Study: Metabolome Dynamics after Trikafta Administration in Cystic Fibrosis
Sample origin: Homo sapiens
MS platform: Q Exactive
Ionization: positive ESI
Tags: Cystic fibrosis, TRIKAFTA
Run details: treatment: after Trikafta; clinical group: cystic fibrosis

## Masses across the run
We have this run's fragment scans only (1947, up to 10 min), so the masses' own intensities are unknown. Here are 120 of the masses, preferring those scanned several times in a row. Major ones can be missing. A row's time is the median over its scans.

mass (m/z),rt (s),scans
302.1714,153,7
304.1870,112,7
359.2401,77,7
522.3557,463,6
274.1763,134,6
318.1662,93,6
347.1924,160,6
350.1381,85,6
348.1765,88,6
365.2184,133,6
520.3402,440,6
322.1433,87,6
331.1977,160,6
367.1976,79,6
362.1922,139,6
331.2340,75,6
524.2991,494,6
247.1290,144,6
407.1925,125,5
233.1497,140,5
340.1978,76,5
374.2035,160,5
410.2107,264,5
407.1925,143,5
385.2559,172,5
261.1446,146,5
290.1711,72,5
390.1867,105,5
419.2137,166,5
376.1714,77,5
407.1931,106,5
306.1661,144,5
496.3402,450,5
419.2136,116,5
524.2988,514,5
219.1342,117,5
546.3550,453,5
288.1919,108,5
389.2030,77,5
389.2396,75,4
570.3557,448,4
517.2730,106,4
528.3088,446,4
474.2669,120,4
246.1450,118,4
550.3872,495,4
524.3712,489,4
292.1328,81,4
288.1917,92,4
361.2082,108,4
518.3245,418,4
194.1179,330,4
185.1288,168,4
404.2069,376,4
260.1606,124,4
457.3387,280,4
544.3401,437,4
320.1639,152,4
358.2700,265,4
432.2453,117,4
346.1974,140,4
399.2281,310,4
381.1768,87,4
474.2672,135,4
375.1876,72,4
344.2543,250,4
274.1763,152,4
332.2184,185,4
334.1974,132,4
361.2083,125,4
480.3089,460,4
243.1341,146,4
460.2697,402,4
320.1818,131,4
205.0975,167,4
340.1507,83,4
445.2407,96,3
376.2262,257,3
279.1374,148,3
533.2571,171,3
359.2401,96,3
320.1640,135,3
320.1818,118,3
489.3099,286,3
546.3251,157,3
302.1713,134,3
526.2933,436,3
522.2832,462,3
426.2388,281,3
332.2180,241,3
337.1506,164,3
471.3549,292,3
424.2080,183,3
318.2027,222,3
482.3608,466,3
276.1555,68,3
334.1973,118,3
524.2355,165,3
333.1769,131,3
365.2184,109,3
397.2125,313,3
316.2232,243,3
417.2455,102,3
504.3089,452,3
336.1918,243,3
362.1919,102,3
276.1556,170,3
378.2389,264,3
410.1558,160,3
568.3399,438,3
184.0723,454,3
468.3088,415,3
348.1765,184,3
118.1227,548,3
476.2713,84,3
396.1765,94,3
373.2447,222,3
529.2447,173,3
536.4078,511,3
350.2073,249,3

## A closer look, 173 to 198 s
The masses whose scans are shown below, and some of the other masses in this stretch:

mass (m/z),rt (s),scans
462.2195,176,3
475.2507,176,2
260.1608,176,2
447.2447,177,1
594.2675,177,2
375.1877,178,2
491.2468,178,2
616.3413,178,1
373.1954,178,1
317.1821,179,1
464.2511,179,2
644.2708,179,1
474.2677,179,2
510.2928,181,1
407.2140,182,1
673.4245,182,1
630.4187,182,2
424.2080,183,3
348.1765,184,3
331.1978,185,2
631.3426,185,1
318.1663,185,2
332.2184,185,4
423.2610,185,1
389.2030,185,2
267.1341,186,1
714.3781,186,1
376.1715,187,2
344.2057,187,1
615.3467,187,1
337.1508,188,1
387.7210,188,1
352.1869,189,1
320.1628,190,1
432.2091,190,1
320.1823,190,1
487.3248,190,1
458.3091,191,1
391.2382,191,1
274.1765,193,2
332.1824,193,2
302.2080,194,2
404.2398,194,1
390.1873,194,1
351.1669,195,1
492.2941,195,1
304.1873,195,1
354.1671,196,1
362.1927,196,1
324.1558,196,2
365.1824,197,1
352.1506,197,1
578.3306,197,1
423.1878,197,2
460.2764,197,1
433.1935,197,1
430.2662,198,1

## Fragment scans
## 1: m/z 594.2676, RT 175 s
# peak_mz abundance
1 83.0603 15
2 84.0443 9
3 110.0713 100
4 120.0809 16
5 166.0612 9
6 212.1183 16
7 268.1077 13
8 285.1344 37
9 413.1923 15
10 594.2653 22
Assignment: Ion C29H36N7O7+, likely [M+H]+ of C29H35N7O7; structure open. Likely class: Polypeptides.
Peaks:
594.2653 C29H36N7O7+ precursor
413.1923 C20H25N6O4+
285.1344 C15H17N4O2+
268.1077 C15H14N3O2+
212.1183 C13H14N3+
166.0612 C7H8N3O2+
120.0809 C8H10N+
110.0713 C5H8N3+
84.0443 C4H6NO+
83.0603 C4H7N2+
Possible structures for C29H35N7O7 [M+H]+ (probability):
NC(=O)CCC(NC(=O)C(Cc1cnc[nH]1)NC(=O)C(N)Cc1ccccc1)C(=O)NC(Cc1ccc(O)cc1)C(=O)O (in silico) 19%
other 81%

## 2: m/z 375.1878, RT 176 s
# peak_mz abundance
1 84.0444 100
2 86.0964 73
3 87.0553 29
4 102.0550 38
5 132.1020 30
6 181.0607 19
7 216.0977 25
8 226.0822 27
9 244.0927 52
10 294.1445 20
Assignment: Ion C15H27N4O7+, likely [M+H]+ of C15H26N4O7; structure open.
Peaks:
294.1445 C14H20N3O4+
244.0927 C9H14N3O5+
226.0822 C9H12N3O4+
216.0977 C8H14N3O4+
181.0607 C8H9N2O3+
132.1020 C6H14NO2+
102.0550 C4H8NO2+
87.0553 C3H7N2O+
86.0964 C5H12N+
84.0444 C4H6NO+
Possible structures for C15H26N4O7 [M+H]+ (probability):
Asn-Glu-Ile, CCC(C)C(NC(=O)C(CCC(=O)O)NC(=O)C(N)CC(N)=O)C(=O)O 9%
Asn-Glu-Leu, CC(C)CC(NC(=O)C(CCC(=O)O)NC(=O)C(N)CC(N)=O)C(=O)O 6%
other 85%

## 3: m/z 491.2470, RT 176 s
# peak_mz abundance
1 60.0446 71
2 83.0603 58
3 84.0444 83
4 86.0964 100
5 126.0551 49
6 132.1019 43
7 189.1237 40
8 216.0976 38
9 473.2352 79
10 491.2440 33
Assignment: Ion C19H35N6O9+, likely [M+H]+ of C19H34N6O9; structure open.
Peaks:
491.2440 C19H35N6O9+ precursor
473.2352 C19H33N6O8+ (loss of H2O)
216.0976 C8H14N3O4+
189.1237 C8H17N2O3+
132.1019 C6H14NO2+
126.0551 C6H8NO2+
86.0964 C5H12N+
84.0444 C4H6NO+
83.0603 C4H7N2+
60.0446 C2H6NO+
Possible structures for C19H34N6O9 [M+H]+ (probability):
CC(C)CC(NC(=O)CNC(=O)C(CO)NC(=O)C(CO)NC(=O)C(N)CCC(N)=O)C(=O)O (in silico) 13%
other 87%

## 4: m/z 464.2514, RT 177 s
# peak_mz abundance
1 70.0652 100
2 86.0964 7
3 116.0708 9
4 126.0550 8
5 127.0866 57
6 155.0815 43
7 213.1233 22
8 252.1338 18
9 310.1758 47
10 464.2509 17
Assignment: Likely NCC(=O)N1CCCC1C(=O)N1CCCC1C(=O)N1CCCC1C(=O)N1CCCC1C(=O)O or a close isomer (C22H33N5O6, [M+H]+).
Peaks:
464.2509 C22H34N5O6+ precursor
310.1758 C15H24N3O4+
252.1338 C12H18N3O3+
213.1233 C10H17N2O3+
155.0815 C7H11N2O2+
127.0866 C6H11N2O+
126.0550 C6H8NO2+
116.0708 C5H10NO2+
86.0964 C5H12N+
70.0652 C4H8N+

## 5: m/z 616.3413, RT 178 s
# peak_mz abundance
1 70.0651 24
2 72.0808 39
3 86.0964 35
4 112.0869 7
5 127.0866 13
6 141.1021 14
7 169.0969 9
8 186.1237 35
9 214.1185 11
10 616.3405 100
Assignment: Small ions: 169.0969 C8H13N2O2+, 141.1021 C7H13N2O+, 127.0866 C6H11N2O+, 112.0869 C5H10N3+, 86.0964 C5H12N+, 72.0808 C4H10N+, 70.0651 C4H8N+. No formula scored well. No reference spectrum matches.

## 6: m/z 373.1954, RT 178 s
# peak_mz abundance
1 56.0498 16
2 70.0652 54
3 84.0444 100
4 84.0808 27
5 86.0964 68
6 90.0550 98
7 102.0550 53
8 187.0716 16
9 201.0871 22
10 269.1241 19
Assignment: Small ions: 102.0550 C4H8NO2+, 90.0550 C3H8NO2+, 86.0964 C5H12N+, 84.0808 C5H10N+, 84.0444 C4H6NO+, 70.0652 C4H8N+, 56.0498 C3H6N+. No formula scored well. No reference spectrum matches.

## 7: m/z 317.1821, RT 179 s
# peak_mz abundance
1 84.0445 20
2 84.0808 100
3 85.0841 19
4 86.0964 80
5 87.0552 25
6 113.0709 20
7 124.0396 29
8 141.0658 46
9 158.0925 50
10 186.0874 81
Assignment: Tentatively Asn-Ala-Ile, CCC(C)C(NC(=O)C(C)NC(=O)C(N)CC(N)=O)C(=O)O or a related isomer (C13H24N4O5, [M+H]+). Likely class: Polypeptides.
Peaks:
186.0874 C7H12N3O3+
158.0925 C6H12N3O2+
141.0658 C6H9N2O2+
124.0396 C6H6NO2+
113.0709 C5H9N2O+
87.0552 C3H7N2O+
86.0964 C5H12N+
84.0808 C5H10N+
84.0445 C4H6NO+
Possible structures for C13H24N4O5 [M+H]+ (probability):
Asn-Ala-Ile, CCC(C)C(NC(=O)C(C)NC(=O)C(N)CC(N)=O)C(=O)O 40%
Asn-Ala-Leu, CC(C)CC(NC(=O)C(C)NC(=O)C(N)CC(N)=O)C(=O)O 9%
other 51%

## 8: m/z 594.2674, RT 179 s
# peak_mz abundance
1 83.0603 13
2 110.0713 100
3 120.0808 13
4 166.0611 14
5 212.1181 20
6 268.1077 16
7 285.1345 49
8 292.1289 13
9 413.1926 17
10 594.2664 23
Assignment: Ion C29H36N7O7+, likely [M+H]+ of C29H35N7O7; structure open.
Peaks:
594.2664 C29H36N7O7+ precursor
413.1926 C20H25N6O4+
292.1289 C14H18N3O4+
285.1345 C15H17N4O2+
268.1077 C15H14N3O2+
212.1181 C13H14N3+
166.0611 C7H8N3O2+
120.0808 C8H10N+
110.0713 C5H8N3+
83.0603 C4H7N2+
Possible structures for C29H35N7O7 [M+H]+ (probability):
NC(=O)CCC(NC(=O)C(Cc1cnc[nH]1)NC(=O)C(N)Cc1ccccc1)C(=O)NC(Cc1ccc(O)cc1)C(=O)O (in silico) 19%
other 81%

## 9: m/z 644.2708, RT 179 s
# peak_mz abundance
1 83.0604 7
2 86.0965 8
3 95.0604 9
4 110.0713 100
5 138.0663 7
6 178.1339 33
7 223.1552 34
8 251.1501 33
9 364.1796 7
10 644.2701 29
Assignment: Small ions: 138.0663 C6H8N3O+, 110.0713 C5H8N3+, 95.0604 C5H7N2+, 86.0965 C5H12N+, 83.0604 C4H7N2+. No formula scored well. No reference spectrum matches.

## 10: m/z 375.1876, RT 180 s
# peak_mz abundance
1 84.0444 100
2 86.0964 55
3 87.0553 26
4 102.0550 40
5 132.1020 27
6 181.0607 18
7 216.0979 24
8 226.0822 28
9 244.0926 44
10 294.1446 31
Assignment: Ion C15H27N4O7+, likely [M+H]+ of C15H26N4O7; structure open. Likely class: Polypeptides.
Peaks:
294.1446 C14H20N3O4+
244.0926 C9H14N3O5+
226.0822 C9H12N3O4+
216.0979 C8H14N3O4+
181.0607 C8H9N2O3+
132.1020 C6H14NO2+
102.0550 C4H8NO2+
87.0553 C3H7N2O+
86.0964 C5H12N+
84.0444 C4H6NO+

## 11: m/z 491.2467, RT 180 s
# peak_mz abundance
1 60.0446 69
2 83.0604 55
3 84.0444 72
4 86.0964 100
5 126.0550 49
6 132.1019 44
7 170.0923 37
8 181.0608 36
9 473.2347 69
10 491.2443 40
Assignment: Ion C19H35N6O9+, likely [M+H]+ of C19H34N6O9; structure open.
Peaks:
491.2443 C19H35N6O9+ precursor
473.2347 C19H33N6O8+ (loss of H2O)
181.0608 C8H9N2O3+
170.0923 C7H12N3O2+
132.1019 C6H14NO2+
126.0550 C6H8NO2+
86.0964 C5H12N+
84.0444 C4H6NO+
83.0604 C4H7N2+
60.0446 C2H6NO+
Possible structures for C19H34N6O9 [M+H]+ (probability):
CC(C)CC(NC(=O)CNC(=O)C(CO)NC(=O)C(CO)NC(=O)C(N)CCC(N)=O)C(=O)O (in silico) 13%
other 87%

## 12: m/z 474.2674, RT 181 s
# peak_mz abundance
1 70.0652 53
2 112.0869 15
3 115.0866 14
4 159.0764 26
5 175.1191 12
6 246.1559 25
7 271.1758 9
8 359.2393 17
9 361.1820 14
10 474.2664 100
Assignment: Small ions: 159.0764 C6H11N2O3+, 115.0866 C5H11N2O+, 112.0869 C5H10N3+, 70.0652 C4H8N+. No formula scored well. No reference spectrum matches.

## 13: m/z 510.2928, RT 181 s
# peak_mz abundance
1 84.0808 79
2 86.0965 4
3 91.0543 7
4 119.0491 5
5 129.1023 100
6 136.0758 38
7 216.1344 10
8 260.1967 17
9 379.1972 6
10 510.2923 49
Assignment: Ion C24H40N5O7+, likely [M+H]+ of C24H39N5O7; structure open.
Peaks:
510.2923 C24H40N5O7+ precursor
379.1972 C18H27N4O5+
260.1967 C12H26N3O3+
216.1344 C9H18N3O3+
136.0758 C8H10NO+
129.1023 C6H13N2O+
119.0491 C8H7O+
91.0543 C7H7+
86.0965 C5H12N+
84.0808 C5H10N+
Possible structures for C24H39N5O7 [M+H]+ (probability):
CC(C)CC(NC(=O)C(CCCCN)NC(=O)C(CO)NC(=O)C(N)Cc1ccc(O)cc1)C(=O)O (in silico) 19%
CCC(C)C(NC(=O)C(CCCCN)NC(=O)C(CO)NC(=O)C(N)Cc1ccc(O)cc1)C(=O)O (in silico) 4%
other 77%

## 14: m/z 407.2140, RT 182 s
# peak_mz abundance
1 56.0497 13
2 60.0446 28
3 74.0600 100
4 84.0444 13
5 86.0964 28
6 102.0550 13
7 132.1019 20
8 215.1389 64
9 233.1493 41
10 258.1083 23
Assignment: Tentatively CC(C)CC(NC(=O)C(NC(=O)C(CO)NC(=O)C(N)CO)C(C)O)C(=O)O or a related isomer (C16H30N4O8, [M+H]+). Likely class: Polypeptides.
Peaks:
258.1083 C10H16N3O5+
233.1493 C10H21N2O4+
215.1389 C10H19N2O3+
132.1019 C6H14NO2+
102.0550 C4H8NO2+
86.0964 C5H12N+
84.0444 C4H6NO+
74.0600 C3H8NO+
60.0446 C2H6NO+
56.0497 C3H6N+
Possible structures for C16H30N4O8 [M+H]+ (probability):
CC(C)CC(NC(=O)C(NC(=O)C(CO)NC(=O)C(N)CO)C(C)O)C(=O)O 33%
other 67%

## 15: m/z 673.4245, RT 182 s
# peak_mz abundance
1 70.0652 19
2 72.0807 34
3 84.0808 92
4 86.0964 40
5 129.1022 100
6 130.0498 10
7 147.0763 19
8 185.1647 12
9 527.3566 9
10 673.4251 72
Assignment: Ion C30H57N8O9+, likely [M+H]+ of C30H56N8O9; structure open.
Peaks:
673.4251 C30H57N8O9+ precursor
185.1647 C10H21N2O+
147.0763 C5H11N2O3+
130.0498 C5H8NO3+
129.1022 C6H13N2O+
86.0964 C5H12N+
84.0808 C5H10N+
72.0807 C4H10N+
70.0652 C4H8N+

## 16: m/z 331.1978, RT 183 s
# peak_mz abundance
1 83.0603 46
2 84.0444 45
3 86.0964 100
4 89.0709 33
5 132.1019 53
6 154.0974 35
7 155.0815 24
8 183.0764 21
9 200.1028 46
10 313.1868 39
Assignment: Ion C14H27N4O5+, likely [M+H]+ of C14H26N4O5; structure open.
Peaks:
313.1868 C14H25N4O4+ (loss of H2O)
200.1028 C8H14N3O3+
183.0764 C8H11N2O3+
155.0815 C7H11N2O2+
154.0974 C7H12N3O+
132.1019 C6H14NO2+
89.0709 C3H9N2O+
86.0964 C5H12N+
84.0444 C4H6NO+
83.0603 C4H7N2+
Possible structures for C14H26N4O5 [M+H]+ (probability):
Gln-Ala-Leu, CC(C)CC(NC(=O)C(C)NC(=O)C(N)CCC(N)=O)C(=O)O 11%
other 89%

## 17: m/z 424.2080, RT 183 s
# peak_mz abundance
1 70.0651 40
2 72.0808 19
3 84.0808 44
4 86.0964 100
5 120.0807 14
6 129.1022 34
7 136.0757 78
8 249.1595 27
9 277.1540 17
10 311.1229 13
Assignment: Ion C20H30N3O7+, likely [M+H]+ of C20H29N3O7; structure open. Likely class: Polypeptides.
Peaks:
311.1229 C14H19N2O6+
277.1540 C15H21N2O3+
249.1595 C14H21N2O2+
136.0757 C8H10NO+
129.1022 C6H13N2O+
120.0807 C8H10N+
86.0964 C5H12N+
84.0808 C5H10N+
72.0808 C4H10N+
70.0651 C4H8N+
Possible structures for C20H29N3O7 [M+H]+ (probability):
Ile-Tyr-Glu, CCC(C)C(N)C(=O)NC(Cc1ccc(O)cc1)C(=O)NC(CCC(=O)O)C(=O)O 43%
Leu-Tyr-Glu, CC(C)CC(N)C(=O)NC(Cc1ccc(O)cc1)C(=O)NC(CCC(=O)O)C(=O)O 7%
other 50%

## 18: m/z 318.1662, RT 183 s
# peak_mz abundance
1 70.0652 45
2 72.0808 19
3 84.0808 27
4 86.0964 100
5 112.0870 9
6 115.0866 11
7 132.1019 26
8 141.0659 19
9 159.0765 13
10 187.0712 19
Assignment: Ion C13H24N3O6+, likely [M+H]+ of C13H23N3O6; structure open.
Peaks:
187.0712 C7H11N2O4+
159.0765 C6H11N2O3+
141.0659 C6H9N2O2+
132.1019 C6H14NO2+
115.0866 C5H11N2O+
112.0870 C5H10N3+
86.0964 C5H12N+
84.0808 C5H10N+
72.0808 C4H10N+
70.0652 C4H8N+

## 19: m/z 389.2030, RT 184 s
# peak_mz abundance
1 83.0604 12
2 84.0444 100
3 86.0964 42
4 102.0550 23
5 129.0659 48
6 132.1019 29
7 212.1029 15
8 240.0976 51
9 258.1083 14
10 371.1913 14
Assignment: Comes out with scan 14, and the two masses fit one molecule, C16H30N4O8, as [M+H]+ there and [M+H-H2O]+ here. That would make the ion C16H29N4O7+.
Peaks:
371.1913 C16H27N4O6+ (loss of H2O)
258.1083 C10H16N3O5+
240.0976 C10H14N3O4+
212.1029 C9H14N3O3+
132.1019 C6H14NO2+
129.0659 C5H9N2O2+
102.0550 C4H8NO2+
86.0964 C5H12N+
84.0444 C4H6NO+
83.0604 C4H7N2+

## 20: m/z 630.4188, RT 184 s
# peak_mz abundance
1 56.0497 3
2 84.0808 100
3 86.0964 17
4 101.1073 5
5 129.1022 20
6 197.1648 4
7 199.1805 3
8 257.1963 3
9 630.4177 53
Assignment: Tentatively CC(C)CC(N)C(=O)NC(CCCCN)C(=O)NC(CCC(=O)O)C(=O)NC(CCCCN)C(=O)NC(CC(C)C)C(=O)O or a related isomer (C29H55N7O8, [M+H]+).
Peaks:
630.4177 C29H56N7O8+ precursor
129.1022 C6H13N2O+
101.1073 C5H13N2+
86.0964 C5H12N+
84.0808 C5H10N+

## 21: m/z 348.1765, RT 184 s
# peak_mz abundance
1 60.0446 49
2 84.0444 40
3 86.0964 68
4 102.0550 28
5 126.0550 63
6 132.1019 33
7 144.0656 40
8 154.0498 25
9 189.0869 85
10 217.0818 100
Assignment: Ion C14H26N3O7+, likely [M+H]+ of C14H25N3O7; structure open. Likely class: Carboxylic acids and derivatives.
Peaks:
217.0818 C8H13N2O5+
189.0869 C7H13N2O4+
154.0498 C7H8NO3+
144.0656 C6H10NO3+
132.1019 C6H14NO2+
126.0550 C6H8NO2+
102.0550 C4H8NO2+
86.0964 C5H12N+
84.0444 C4H6NO+
60.0446 C2H6NO+
Possible structures for C14H25N3O7 [M+H]+ (probability):
Ser-Glu-Leu, CC(C)CC(NC(=O)C(CCC(=O)O)NC(=O)C(N)CO)C(=O)O 24%
Ser-Glu-Ile, CCC(C)C(NC(=O)C(CCC(=O)O)NC(=O)C(N)CO)C(=O)O 7%
other 69%

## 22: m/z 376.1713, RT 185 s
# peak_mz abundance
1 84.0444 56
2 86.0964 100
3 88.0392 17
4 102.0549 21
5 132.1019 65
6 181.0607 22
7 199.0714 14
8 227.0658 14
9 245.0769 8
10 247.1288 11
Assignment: Tentatively Glu-Asp-Ile, CCC(C)C(NC(=O)C(CC(=O)O)NC(=O)C(N)CCC(=O)O)C(=O)O or a related isomer (C15H25N3O8, [M+H]+).
Peaks:
247.1288 C10H19N2O5+
245.0769 C9H13N2O6+
227.0658 C9H11N2O5+
199.0714 C8H11N2O4+
181.0607 C8H9N2O3+
132.1019 C6H14NO2+
102.0549 C4H8NO2+
88.0392 C3H6NO2+
86.0964 C5H12N+
84.0444 C4H6NO+
Possible structures for C15H25N3O8 [M+H]+ (probability):
Glu-Asp-Ile, CCC(C)C(NC(=O)C(CC(=O)O)NC(=O)C(N)CCC(=O)O)C(=O)O 28%
Glu-Asp-Leu, CC(C)CC(NC(=O)C(CC(=O)O)NC(=O)C(N)CCC(=O)O)C(=O)O 5%
other 67%

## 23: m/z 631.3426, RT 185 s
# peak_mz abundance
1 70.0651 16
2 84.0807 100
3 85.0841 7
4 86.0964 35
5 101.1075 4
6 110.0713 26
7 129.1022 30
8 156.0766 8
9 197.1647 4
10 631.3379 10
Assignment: Small ions: 156.0766 C6H10N3O2+, 129.1022 C6H13N2O+, 110.0713 C5H8N3+, 86.0964 C5H12N+, 84.0807 C5H10N+, 70.0651 C4H8N+. No formula scored well. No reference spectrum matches.

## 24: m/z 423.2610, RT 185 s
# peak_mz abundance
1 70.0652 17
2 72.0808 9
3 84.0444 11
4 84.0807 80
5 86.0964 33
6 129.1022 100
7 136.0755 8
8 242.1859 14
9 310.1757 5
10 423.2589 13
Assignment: Tentatively Lys-Leu-Tyr, CC(C)CC(NC(=O)C(N)CCCCN)C(=O)NC(Cc1ccc(O)cc1)C(=O)O or a related isomer (C21H34N4O5, [M+H]+).
Peaks:
423.2589 C21H35N4O5+ precursor
310.1757 C15H24N3O4+
242.1859 C12H24N3O2+
136.0755 C8H10NO+
129.1022 C6H13N2O+
86.0964 C5H12N+
84.0807 C5H10N+
84.0444 C4H6NO+
72.0808 C4H10N+
70.0652 C4H8N+
Possible structures for C21H34N4O5 [M+H]+ (probability):
Lys-Leu-Tyr, CC(C)CC(NC(=O)C(N)CCCCN)C(=O)NC(Cc1ccc(O)cc1)C(=O)O 24%
Lys-Ile-Tyr, CCC(C)C(NC(=O)C(N)CCCCN)C(=O)NC(Cc1ccc(O)cc1)C(=O)O 13%
Leu-Lys-Tyr, CC(C)CC(N)C(=O)NC(CCCCN)C(=O)NC(Cc1ccc(O)cc1)C(=O)O 11%
other 52%

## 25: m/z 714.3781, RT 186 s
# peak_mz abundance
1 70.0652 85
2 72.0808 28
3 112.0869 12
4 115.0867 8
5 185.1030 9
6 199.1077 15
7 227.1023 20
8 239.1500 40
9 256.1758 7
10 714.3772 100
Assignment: Small ions: 115.0867 C5H11N2O+, 112.0869 C5H10N3+, 72.0808 C4H10N+, 70.0652 C4H8N+. No formula scored well. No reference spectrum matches.

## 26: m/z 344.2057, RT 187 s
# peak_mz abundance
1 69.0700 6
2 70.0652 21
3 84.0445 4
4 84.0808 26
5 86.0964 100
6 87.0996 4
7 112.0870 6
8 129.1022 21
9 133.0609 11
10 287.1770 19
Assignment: Small ions: 129.1022 C6H13N2O+, 112.0870 C5H10N3+, 86.0964 C5H12N+, 84.0808 C5H10N+, 70.0652 C4H8N+, 69.0700 C5H9+. No formula scored well. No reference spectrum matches.

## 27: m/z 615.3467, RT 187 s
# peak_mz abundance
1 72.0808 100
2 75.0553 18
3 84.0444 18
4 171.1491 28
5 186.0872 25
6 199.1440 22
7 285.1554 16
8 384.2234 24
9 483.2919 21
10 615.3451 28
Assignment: Small ions: 171.1491 C9H19N2O+, 84.0444 C4H6NO+, 75.0553 C2H7N2O+, 72.0808 C4H10N+. Ranked ion formulas (unconfirmed): C25H51N4O13+ 0.08. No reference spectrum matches.

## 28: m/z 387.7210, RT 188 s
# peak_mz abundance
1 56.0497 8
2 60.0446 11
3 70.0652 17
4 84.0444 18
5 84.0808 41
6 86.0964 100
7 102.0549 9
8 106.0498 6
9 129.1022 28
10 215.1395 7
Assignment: Small ions: 129.1022 C6H13N2O+, 106.0498 C3H8NO3+, 102.0549 C4H8NO2+, 86.0964 C5H12N+, 84.0808 C5H10N+, 84.0444 C4H6NO+, 70.0652 C4H8N+, 60.0446 C2H6NO+, 56.0497 C3H6N+. No formula scored well. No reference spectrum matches.

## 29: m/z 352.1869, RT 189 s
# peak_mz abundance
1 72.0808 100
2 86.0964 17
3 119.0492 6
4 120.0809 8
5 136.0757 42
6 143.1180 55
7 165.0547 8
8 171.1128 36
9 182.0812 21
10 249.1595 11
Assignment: Tentatively Val-Ala-Tyr, CC(NC(=O)C(N)C(C)C)C(=O)NC(Cc1ccc(O)cc1)C(=O)O or a related isomer (C17H25N3O5, [M+H]+).
Peaks:
249.1595 C14H21N2O2+
182.0812 C9H12NO3+
171.1128 C8H15N2O2+
165.0547 C9H9O3+
143.1180 C7H15N2O+
136.0757 C8H10NO+
120.0809 C8H10N+
119.0492 C8H7O+
86.0964 C5H12N+
72.0808 C4H10N+

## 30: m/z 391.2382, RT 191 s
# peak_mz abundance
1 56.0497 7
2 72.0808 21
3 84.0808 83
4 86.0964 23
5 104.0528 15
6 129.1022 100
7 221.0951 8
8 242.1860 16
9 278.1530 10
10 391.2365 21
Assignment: Tentatively Leu-Lys-Met, CSCCC(NC(=O)C(CCCCN)NC(=O)C(N)CC(C)C)C(=O)O or a related isomer (C17H34N4O4S, [M+H]+). Likely class: Polypeptides.
Peaks:
391.2365 C17H35N4O4S+ precursor
278.1530 C11H24N3O3S+
242.1860 C12H24N3O2+
221.0951 C8H17N2O3S+
129.1022 C6H13N2O+
104.0528 C4H10NS+
86.0964 C5H12N+
84.0808 C5H10N+
72.0808 C4H10N+
56.0497 C3H6N+

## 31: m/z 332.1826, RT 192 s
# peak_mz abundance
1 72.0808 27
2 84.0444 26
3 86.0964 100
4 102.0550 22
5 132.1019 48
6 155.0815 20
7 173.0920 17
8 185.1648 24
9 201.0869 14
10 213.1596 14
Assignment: Ion C14H26N3O6+, likely [M+H]+ of C14H25N3O6; structure open.
Peaks:
213.1596 C11H21N2O2+
201.0869 C8H13N2O4+
185.1648 C10H21N2O+
173.0920 C7H13N2O3+
155.0815 C7H11N2O2+
132.1019 C6H14NO2+
102.0550 C4H8NO2+
86.0964 C5H12N+
84.0444 C4H6NO+
72.0808 C4H10N+
Possible structures for C14H25N3O6 [M+H]+ (probability):
Glu-Ala-Ile, CCC(C)C(NC(=O)C(C)NC(=O)C(N)CCC(=O)O)C(=O)O 6%
Ala-Glu-Ile, CCC(C)C(NC(=O)C(CCC(=O)O)NC(=O)C(C)N)C(=O)O 5%
other 89%

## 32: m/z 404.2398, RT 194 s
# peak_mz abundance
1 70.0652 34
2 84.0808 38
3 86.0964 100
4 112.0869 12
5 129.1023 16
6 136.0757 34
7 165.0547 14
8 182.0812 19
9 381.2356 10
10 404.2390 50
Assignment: Small ions: 136.0757 C8H10NO+, 129.1023 C6H13N2O+, 112.0869 C5H10N3+, 86.0964 C5H12N+, 84.0808 C5H10N+, 70.0652 C4H8N+. Ranked ion formulas (unconfirmed): C18H34N3O7+ 0.10. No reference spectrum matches.

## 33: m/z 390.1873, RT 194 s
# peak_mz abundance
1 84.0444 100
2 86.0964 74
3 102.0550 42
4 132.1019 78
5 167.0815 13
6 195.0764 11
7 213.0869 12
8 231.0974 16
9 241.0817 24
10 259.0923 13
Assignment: Tentatively Glu-Glu-Leu, CC(C)CC(NC(=O)C(CCC(=O)O)NC(=O)C(N)CCC(=O)O)C(=O)O or a related isomer (C16H27N3O8, [M+H]+).
Peaks:
259.0923 C10H15N2O6+
241.0817 C10H13N2O5+
231.0974 C9H15N2O5+
213.0869 C9H13N2O4+
195.0764 C9H11N2O3+
167.0815 C8H11N2O2+
132.1019 C6H14NO2+
102.0550 C4H8NO2+
86.0964 C5H12N+
84.0444 C4H6NO+
Possible structures for C16H27N3O8 [M+H]+ (probability):
Glu-Glu-Leu, CC(C)CC(NC(=O)C(CCC(=O)O)NC(=O)C(N)CCC(=O)O)C(=O)O 34%
Glu-Glu-Ile, CCC(C)C(NC(=O)C(CCC(=O)O)NC(=O)C(N)CCC(=O)O)C(=O)O 10%
other 56%

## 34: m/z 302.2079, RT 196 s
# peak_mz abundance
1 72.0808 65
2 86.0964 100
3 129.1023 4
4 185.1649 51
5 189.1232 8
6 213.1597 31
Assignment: Tentatively Ile-Val-Ala, CCC(C)C(N)C(=O)NC(C(=O)NC(C)C(=O)O)C(C)C or a related isomer (C14H27N3O4, [M+H]+).
Peaks:
213.1597 C11H21N2O2+ (loss of C3H7NO2)
189.1232 C8H17N2O3+
185.1649 C10H21N2O+
86.0964 C5H12N+
72.0808 C4H10N+
Possible structures for C14H27N3O4 [M+H]+ (probability):
Ile-Val-Ala, CCC(C)C(N)C(=O)NC(C(=O)NC(C)C(=O)O)C(C)C 24%
Val-Ile-Ala, CCC(C)C(NC(=O)C(N)C(C)C)C(=O)NC(C)C(=O)O 4%
Leu-Val-Ala, CC(C)CC(N)C(=O)NC(C(=O)NC(C)C(=O)O)C(C)C 3%
other 69%

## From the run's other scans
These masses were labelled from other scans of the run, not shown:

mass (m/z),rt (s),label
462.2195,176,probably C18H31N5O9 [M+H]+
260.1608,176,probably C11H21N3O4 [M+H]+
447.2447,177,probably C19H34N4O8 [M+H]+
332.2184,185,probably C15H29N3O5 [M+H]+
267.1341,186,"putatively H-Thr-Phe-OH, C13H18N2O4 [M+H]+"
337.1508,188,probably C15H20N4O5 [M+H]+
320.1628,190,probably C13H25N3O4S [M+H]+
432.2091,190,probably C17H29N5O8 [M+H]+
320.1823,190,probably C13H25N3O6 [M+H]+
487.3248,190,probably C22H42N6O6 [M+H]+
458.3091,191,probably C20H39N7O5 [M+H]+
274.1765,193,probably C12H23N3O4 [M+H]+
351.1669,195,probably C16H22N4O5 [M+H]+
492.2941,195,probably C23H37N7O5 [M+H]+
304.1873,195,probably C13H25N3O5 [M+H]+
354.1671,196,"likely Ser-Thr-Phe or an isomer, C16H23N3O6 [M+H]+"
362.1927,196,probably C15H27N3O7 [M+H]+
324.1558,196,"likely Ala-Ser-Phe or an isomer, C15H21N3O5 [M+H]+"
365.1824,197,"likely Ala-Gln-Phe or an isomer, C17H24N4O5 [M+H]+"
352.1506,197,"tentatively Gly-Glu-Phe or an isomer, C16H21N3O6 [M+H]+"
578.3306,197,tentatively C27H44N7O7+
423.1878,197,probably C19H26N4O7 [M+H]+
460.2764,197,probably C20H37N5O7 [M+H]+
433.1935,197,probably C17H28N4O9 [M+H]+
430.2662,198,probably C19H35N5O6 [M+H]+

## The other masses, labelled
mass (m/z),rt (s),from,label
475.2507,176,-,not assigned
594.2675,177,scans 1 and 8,probably C29H35N7O7 [M+H]+
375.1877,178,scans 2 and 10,probably C15H26N4O7 [M+H]+
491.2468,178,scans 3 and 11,probably C19H34N6O9 [M+H]+
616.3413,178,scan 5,not assigned
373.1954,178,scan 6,not assigned
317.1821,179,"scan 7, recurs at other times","tentatively Asn-Ala-Ile or an isomer, C13H24N4O5 [M+H]+ (perhaps background, or a peak's tail)"
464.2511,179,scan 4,"likely NCC(=O)N1CCCC1C(=O)N1CCCC1C(=O)N1CCCC1C(=O)N1CCCC1C(=O)O or an isomer, C22H33N5O6 [M+H]+"
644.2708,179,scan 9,not assigned
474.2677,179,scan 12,not assigned
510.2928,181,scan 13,probably C24H39N5O7 [M+H]+
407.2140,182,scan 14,"tentatively CC(C)CC(NC(=O)C(NC(=O)C(CO)NC(=O)C(N)CO)C(C)O)C(=O)O or an isomer, C16H30N4O8 [M+H]+"
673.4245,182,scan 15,probably C30H56N8O9 [M+H]+
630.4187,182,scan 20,"tentatively CC(C)CC(N)C(=O)NC(CCCCN)C(=O)NC(CCC(=O)O)C(=O)NC(CCCCN)C(=O)NC(CC(C)C)C(=O)O or an isomer, C29H55N7O8 [M+H]+"
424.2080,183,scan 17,probably C20H29N3O7 [M+H]+
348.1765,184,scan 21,probably C14H25N3O7 [M+H]+
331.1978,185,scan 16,probably C14H26N4O5 [M+H]+
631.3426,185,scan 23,not assigned
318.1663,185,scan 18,probably C13H23N3O6 [M+H]+
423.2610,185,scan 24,"tentatively Lys-Leu-Tyr or an isomer, C21H34N4O5 [M+H]+"
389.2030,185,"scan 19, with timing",probably [M+H-H2O]+ of the molecule that gives 407.2140 (C16H30N4O8)
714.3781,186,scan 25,not assigned
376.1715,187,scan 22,"tentatively Glu-Asp-Ile or an isomer, C15H25N3O8 [M+H]+"
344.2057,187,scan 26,not assigned
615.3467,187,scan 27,not assigned
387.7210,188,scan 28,not assigned
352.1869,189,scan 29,"tentatively Val-Ala-Tyr or an isomer, C17H25N3O5 [M+H]+"
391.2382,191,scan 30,"tentatively Leu-Lys-Met or an isomer, C17H34N4O4S [M+H]+"
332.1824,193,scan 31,probably C14H25N3O6 [M+H]+
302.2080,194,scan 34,"tentatively Ile-Val-Ala or an isomer, C14H27N3O4 [M+H]+"
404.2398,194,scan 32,not assigned
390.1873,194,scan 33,"tentatively Glu-Glu-Leu or an isomer, C16H27N3O8 [M+H]+"

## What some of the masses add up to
- At 182 s, 2 masses probably come from one molecule, tentatively CC(C)CC(NC(=O)C(NC(=O)C(CO)NC(=O)C(N)CO)C(C)O)C(=O)O or an isomer (C16H30N4O8): 407.2140 [M+H]+ and 389.2030 [M+H-H2O]+.